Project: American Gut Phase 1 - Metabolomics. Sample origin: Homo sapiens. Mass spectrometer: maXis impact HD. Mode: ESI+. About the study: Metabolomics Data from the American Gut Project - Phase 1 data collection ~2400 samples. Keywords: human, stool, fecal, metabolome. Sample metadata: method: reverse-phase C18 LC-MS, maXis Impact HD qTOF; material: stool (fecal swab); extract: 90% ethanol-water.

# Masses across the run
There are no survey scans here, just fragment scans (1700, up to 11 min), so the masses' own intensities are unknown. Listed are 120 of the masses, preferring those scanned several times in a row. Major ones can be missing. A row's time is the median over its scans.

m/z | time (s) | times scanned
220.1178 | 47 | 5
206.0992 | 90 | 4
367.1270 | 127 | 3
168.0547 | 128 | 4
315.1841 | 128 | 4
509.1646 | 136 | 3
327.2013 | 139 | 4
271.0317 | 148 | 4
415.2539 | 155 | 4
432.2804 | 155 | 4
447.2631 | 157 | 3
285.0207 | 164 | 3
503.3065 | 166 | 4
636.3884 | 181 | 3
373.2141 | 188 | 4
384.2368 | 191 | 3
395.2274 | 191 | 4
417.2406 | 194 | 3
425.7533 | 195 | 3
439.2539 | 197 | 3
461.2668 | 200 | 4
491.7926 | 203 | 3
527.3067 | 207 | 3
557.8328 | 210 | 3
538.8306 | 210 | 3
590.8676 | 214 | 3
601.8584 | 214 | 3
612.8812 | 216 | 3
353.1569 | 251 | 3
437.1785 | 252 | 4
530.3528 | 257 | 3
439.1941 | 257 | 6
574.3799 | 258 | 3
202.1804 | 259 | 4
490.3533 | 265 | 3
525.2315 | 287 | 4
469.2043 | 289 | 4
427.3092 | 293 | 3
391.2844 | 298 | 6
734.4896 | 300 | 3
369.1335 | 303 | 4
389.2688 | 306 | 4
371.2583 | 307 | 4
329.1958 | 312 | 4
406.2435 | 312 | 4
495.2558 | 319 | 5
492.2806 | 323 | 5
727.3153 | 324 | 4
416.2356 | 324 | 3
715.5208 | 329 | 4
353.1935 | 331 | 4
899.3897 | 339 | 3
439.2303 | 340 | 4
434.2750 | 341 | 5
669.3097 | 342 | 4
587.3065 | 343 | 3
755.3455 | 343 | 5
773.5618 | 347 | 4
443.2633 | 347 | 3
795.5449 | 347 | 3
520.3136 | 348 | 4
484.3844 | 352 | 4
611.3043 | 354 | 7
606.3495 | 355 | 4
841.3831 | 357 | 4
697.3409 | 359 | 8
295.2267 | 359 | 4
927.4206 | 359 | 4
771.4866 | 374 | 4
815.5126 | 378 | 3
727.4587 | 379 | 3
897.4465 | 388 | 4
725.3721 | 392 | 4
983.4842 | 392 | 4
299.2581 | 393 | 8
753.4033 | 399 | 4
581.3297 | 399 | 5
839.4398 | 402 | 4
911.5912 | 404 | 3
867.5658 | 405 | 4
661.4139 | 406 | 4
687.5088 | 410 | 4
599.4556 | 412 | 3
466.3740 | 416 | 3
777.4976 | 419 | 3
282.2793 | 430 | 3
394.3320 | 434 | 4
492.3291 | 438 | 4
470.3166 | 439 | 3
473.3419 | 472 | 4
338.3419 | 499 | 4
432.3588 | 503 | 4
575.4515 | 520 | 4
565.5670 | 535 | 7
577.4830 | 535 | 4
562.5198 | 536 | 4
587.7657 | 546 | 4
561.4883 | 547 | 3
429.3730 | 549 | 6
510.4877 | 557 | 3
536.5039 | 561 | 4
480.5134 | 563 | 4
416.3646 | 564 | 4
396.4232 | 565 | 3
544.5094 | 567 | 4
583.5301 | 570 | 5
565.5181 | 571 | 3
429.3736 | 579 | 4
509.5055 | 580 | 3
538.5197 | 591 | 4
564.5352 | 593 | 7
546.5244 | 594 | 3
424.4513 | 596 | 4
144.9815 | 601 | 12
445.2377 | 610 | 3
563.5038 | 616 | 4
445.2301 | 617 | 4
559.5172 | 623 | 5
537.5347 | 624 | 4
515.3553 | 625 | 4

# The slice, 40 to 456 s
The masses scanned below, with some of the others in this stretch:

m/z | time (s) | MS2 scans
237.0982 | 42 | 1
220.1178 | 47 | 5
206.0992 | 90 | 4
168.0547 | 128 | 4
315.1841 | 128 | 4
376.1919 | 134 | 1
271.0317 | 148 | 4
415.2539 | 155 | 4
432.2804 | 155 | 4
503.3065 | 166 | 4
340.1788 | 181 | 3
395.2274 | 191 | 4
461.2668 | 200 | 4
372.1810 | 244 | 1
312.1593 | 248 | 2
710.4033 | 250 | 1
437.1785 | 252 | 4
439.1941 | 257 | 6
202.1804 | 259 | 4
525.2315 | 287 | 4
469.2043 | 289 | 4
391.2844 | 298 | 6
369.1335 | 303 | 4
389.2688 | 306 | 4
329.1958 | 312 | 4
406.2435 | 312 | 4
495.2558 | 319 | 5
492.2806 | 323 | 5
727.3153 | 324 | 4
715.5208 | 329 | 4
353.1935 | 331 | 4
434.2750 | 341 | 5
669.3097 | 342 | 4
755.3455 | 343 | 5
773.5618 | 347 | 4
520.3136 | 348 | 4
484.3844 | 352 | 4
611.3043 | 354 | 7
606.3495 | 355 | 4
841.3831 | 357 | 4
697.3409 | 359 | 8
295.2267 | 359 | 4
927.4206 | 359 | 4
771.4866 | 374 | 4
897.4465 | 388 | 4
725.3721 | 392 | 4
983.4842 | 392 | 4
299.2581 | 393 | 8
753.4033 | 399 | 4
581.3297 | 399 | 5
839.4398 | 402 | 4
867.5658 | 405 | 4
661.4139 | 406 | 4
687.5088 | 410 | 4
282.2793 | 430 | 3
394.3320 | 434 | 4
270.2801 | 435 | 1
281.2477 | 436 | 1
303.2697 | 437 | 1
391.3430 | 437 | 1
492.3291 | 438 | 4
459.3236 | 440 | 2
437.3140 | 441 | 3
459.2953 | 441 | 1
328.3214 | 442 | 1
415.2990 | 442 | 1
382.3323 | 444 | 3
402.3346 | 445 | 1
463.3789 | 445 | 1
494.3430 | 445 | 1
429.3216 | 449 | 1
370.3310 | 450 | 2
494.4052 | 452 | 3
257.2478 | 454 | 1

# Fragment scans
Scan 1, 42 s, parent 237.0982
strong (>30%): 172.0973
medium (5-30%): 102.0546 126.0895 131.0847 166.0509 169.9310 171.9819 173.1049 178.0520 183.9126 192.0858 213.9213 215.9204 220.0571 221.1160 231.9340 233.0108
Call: By mass alone: 172.0973 C8H14NO3+, 102.0546 C4H8NO2+. No confident formula. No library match.

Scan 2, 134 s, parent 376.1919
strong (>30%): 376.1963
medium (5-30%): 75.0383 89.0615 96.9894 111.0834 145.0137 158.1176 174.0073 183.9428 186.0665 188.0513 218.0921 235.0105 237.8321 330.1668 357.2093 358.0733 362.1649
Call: By mass alone: 158.1176 C8H16NO2+, 145.0137 C5H5O5+. No confident formula. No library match.

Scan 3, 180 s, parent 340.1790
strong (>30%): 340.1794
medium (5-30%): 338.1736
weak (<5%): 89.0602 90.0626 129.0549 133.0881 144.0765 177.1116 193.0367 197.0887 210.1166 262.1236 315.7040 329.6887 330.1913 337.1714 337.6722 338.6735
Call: By mass alone: 144.0765 C5H10N3O2+, 129.0549 C6H9O3+, 89.0602 C4H9O2+. No confident formula. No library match.

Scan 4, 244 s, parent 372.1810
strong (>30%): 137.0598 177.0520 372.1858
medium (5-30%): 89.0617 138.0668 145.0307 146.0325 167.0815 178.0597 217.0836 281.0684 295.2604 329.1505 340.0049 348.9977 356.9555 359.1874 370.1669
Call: Ion formula probably C21H26NO5+.

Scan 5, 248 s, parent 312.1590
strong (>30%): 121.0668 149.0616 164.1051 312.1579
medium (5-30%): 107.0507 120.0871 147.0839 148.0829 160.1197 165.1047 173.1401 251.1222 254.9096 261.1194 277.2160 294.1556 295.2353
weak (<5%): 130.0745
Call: Composition C19H22NO3+; not identified further. A better scan would help confirm this.

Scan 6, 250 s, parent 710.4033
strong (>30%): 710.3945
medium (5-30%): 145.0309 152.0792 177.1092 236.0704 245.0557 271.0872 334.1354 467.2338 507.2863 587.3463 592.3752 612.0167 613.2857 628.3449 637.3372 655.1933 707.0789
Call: No confident formula. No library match.

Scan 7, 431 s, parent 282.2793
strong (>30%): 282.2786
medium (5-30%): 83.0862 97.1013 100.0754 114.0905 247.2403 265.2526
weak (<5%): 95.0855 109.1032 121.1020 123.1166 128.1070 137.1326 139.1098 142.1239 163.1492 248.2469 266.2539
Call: A weak lead: FA 18:1 amide, C18H35NO, [M+H]+.
Annotated peaks: 282.2786 C18H36NO+ (precursor); 265.2526 C18H33O+; 137.1326 C10H17+; 128.1070 C7H14NO+; 123.1166 C9H15+; 121.1020 C9H13+; 114.0905 C6H12NO+; 100.0754 C5H10NO+; 97.1013 C7H13+; 95.0855 C7H11+; 83.0862 C6H11+

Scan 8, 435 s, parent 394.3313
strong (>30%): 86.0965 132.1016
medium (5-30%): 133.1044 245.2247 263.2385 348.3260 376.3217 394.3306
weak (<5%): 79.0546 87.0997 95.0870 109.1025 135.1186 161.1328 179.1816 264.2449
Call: A weak lead: FA 18:2 amide of leucine, C24H43NO3, [M+H]+.
Annotated peaks: 394.3306 C24H44NO3+ (precursor); 376.3217 C24H42NO2+; 348.3260 C23H42NO+; 132.1016 C6H14NO2+; 86.0965 C5H12N+

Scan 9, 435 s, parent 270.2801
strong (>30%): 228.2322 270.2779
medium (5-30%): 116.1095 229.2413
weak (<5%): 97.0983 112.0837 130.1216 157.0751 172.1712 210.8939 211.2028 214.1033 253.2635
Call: Ion formula probably C17H36NO+. A better scan would help confirm this.
Ranked candidates for C17H35NO [M+H]+: N-(propan-2-yl)tetradecanamide, CCCCCCCCCCCCCC(=O)NC(C)C: 0.09; N-propyltetradecanamide, CCCCCCCCCCCCCC(=O)NCCC: 0.04; Capsi-amide, CC(=O)NCCCCCCCCCCCCC(C)C: 0.03; not listed: 0.84
Annotated peaks: 270.2779 C17H36NO+ (precursor); 228.2322 C14H30NO+

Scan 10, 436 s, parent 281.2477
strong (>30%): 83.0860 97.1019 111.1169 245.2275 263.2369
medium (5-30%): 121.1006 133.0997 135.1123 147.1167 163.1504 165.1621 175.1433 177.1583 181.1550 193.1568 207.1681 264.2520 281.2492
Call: Composition C18H33O2+; not identified further. A better scan would help confirm this.

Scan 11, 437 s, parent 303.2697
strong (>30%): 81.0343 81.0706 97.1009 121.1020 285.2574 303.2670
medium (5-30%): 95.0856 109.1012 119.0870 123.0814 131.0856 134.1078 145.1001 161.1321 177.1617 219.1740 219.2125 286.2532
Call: Ion formula probably C21H35O+. A better scan would help confirm this.
Ranked candidates for C21H34O [M+H]+: CCC1CCC2C3CCC4CC(=O)CCC4(C)C3CCC12C: 0.04; pregnan-21-al, CC12CCC3C(CCC4CCCCC43C)C1CCC2CC=O: 0.04; CCC1C(=O)CC2C3CCC4CCCCC4(C)C3CCC12C: 0.03; not listed: 0.89
Annotated peaks: 303.2670 C21H35O+ (precursor); 285.2574 C21H33+; 219.1740 C15H23O+; 161.1321 C12H17+; 131.0856 C10H11+; 123.0814 C8H11O+; 121.1020 C9H13+; 109.1012 C8H13+; 97.1009 C7H13+; 95.0856 C7H11+; 81.0706 C6H9+; 81.0343 C5H5O+

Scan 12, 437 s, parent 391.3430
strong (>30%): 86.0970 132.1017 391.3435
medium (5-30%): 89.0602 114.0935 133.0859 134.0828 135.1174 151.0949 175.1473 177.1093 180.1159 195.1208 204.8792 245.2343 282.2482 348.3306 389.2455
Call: By mass alone: 135.1174 C10H15+, 132.1017 C6H14NO2+, 89.0602 C4H9O2+, 86.0970 C5H12N+. No confident formula. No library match.

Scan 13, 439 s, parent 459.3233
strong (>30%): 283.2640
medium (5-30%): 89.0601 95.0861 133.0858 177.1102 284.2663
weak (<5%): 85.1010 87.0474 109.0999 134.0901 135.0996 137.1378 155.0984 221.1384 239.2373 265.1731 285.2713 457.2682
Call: By mass alone: 95.0861 C7H11+, 89.0601 C4H9O2+. Ranked ion formulas (unconfirmed): C25H48O5P+ 0.25. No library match.

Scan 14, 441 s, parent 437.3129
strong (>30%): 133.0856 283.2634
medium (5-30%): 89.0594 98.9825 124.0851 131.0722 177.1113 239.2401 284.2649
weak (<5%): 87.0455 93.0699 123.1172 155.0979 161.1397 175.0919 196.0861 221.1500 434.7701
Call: Ion formula probably C22H45O8+. A better scan would help confirm this.
Annotated peaks: 283.2634 C18H35O2+; 177.1113 C8H17O4+; 123.1172 C9H15+; 93.0699 C7H9+; 89.0594 C4H9O2+

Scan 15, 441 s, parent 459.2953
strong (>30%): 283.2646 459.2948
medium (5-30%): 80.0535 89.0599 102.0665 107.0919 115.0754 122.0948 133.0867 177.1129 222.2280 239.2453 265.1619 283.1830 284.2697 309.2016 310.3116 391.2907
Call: Ion formula probably C24H43O8+.

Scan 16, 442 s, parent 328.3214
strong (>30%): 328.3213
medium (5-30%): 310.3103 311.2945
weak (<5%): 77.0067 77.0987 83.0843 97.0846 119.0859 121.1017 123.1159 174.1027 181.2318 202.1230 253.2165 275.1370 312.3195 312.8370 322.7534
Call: Composition C20H42NO2+; not identified further.

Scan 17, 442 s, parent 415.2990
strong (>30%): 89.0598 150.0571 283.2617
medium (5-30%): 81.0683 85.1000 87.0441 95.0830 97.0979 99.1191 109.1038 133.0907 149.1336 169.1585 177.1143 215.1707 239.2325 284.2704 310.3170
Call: By mass alone: 169.1585 C11H21O+, 89.0598 C4H9O2+, 87.0441 C4H7O2+. No confident formula. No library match.

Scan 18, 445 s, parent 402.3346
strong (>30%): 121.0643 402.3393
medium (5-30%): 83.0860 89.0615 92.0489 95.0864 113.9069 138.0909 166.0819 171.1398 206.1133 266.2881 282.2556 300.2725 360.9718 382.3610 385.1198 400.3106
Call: By mass alone: 92.0489 C6H6N+, 83.0860 C6H11+. No confident formula. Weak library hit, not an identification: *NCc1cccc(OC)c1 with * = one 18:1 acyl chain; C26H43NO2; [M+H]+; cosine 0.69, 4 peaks.

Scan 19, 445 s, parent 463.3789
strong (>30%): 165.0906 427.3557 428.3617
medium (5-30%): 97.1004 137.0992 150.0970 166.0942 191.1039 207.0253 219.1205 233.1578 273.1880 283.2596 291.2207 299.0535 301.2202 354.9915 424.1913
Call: Ion formula probably C29H51O4+.
Annotated peaks: 427.3557 C29H47O2+; 165.0906 C10H13O2+; 97.1004 C7H13+

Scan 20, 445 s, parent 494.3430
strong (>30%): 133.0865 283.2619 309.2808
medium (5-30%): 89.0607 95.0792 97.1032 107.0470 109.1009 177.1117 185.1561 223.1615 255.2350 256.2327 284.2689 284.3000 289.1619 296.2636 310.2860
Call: Ion formula probably C26H49NNaO6+. A better scan would help confirm this.

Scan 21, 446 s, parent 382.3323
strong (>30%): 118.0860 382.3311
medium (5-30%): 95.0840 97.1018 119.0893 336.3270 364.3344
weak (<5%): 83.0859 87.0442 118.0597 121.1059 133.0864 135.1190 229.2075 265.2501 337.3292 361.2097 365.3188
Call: Ion C23H44NO3+, likely [M+H]+ of C23H43NO3; structure open. Likely class: Carboxylic acids and derivatives. A better scan would help confirm this.
Annotated peaks: 382.3311 C23H44NO3+ (precursor); 336.3270 C22H42NO+; 118.0860 C5H12NO2+; 97.1018 C7H13+

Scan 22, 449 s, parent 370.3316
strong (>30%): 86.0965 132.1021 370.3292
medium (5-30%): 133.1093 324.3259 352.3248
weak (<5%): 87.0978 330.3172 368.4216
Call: Tentatively Leu-C16:0, CCCCCCCCCCCCCCCC(=O)NC(CC(C)C)C(=O)O or a related isomer (C22H43NO3, [M+H]+). Likely class: Carboxylic acids and derivatives.
Ranked candidates for C22H43NO3 [M+H]+: Leu-C16:0, CCCCCCCCCCCCCCCC(=O)NC(CC(C)C)C(=O)O: 0.40; N-Palmitoyl isoleucine, CCCCCCCCCCCCCCCC(=O)NC(C(=O)O)C(C)CC: 0.15; not listed: 0.45
Annotated peaks: 370.3292 C22H44NO3+ (precursor); 324.3259 C21H42NO+; 132.1021 C6H14NO2+; 86.0965 C5H12N+

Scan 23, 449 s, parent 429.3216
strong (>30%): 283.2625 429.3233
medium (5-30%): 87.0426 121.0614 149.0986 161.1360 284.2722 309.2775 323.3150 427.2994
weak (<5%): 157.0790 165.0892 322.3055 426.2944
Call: Ion formula probably C24H45O6+.
Annotated peaks: 429.3233 C24H45O6+ (precursor); 283.2625 C18H35O2+

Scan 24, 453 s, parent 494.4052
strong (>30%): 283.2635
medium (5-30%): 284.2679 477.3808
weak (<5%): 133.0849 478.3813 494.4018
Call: Composition C26H56NO7+; not identified further. Much of the strong signal is not assigned to this ion.

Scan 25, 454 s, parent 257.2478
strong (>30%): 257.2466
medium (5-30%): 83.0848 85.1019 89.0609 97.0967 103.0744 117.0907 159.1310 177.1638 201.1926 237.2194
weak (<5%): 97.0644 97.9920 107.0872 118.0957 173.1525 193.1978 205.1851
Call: Ion C16H33O2+, likely [M+H]+ of C16H32O2; structure open.

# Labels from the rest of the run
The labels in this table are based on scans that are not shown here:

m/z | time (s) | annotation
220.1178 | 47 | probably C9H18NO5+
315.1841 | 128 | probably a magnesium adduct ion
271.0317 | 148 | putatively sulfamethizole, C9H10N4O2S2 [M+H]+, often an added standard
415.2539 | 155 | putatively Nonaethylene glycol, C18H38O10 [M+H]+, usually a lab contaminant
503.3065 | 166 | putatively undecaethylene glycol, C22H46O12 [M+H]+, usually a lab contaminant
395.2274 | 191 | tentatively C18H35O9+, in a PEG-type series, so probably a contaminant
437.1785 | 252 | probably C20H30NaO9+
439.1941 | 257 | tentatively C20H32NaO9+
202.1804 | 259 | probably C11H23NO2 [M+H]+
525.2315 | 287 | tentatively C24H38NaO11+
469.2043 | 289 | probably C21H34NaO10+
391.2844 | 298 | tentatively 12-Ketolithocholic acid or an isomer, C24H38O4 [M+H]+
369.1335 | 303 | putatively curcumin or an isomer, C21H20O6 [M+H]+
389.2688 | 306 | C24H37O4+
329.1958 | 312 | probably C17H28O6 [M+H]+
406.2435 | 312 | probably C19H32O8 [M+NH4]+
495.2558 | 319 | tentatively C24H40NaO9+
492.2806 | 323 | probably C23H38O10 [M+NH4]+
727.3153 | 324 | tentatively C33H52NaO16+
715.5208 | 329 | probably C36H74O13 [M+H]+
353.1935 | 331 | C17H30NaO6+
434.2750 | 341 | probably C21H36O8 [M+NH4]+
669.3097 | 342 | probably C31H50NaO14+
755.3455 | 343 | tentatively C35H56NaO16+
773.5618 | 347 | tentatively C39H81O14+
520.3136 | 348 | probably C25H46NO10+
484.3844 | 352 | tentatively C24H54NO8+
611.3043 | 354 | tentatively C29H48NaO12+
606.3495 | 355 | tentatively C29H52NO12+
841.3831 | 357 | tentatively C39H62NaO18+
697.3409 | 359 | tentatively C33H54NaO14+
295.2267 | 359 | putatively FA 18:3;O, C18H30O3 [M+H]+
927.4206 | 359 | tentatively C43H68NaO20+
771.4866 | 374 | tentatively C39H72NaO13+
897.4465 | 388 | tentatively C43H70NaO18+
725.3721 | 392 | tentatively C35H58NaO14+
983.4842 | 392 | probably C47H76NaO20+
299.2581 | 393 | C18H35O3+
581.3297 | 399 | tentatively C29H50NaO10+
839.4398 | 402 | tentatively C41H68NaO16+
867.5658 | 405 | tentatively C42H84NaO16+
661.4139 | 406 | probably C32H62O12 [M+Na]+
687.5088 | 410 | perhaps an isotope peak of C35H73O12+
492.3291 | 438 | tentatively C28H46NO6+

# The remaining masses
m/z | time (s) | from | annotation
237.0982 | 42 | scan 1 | unlabelled
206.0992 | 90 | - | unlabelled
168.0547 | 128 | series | probably a PEG-type polymer or detergent, in a series 44.026 Da apart in neutral mass
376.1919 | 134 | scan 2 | unlabelled
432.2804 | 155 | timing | probably [M+NH4]+ of the molecule that gives 415.2539 (putatively Nonaethylene glycol), usually a lab contaminant
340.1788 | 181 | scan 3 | unlabelled
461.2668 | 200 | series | probably a PEG-type polymer or detergent, in a series 44.026 Da apart in neutral mass
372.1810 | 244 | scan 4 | tentatively C21H26NO5+
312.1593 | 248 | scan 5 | probably C19H22NO3+
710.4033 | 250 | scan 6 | unlabelled
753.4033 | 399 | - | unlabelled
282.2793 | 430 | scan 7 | tentatively FA 18:1 amide, C18H35NO [M+H]+, usually a lab contaminant
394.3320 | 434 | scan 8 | tentatively FA 18:2 amide of leucine, C24H43NO3 [M+H]+
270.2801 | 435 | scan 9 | tentatively C17H36NO+
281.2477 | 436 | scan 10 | probably C18H33O2+
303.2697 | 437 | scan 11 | tentatively C21H35O+
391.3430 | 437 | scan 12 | unlabelled
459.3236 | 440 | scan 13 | unlabelled
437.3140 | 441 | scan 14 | tentatively C22H45O8+
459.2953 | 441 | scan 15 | tentatively C24H43O8+
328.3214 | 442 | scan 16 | probably C20H42NO2+
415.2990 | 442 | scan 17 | unlabelled
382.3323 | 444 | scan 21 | probably C23H43NO3 [M+H]+
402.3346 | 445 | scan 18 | unlabelled
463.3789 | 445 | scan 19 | tentatively C29H51O4+
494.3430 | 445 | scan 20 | tentatively C26H49NNaO6+
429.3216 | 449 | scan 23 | tentatively C24H45O6+
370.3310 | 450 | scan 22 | tentatively Leu-C16:0 or an isomer, C22H43NO3 [M+H]+
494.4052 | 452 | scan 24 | probably C26H56NO7+ (the spectrum may be mixed)
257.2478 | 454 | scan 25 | probably C16H32O2 [M+H]+

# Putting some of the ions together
- At 155 s, 2 masses probably come from one molecule, putatively Nonaethylene glycol (C18H38O10), usually a lab contaminant: 415.2539 [M+H]+ and 432.2804 [M+NH4]+.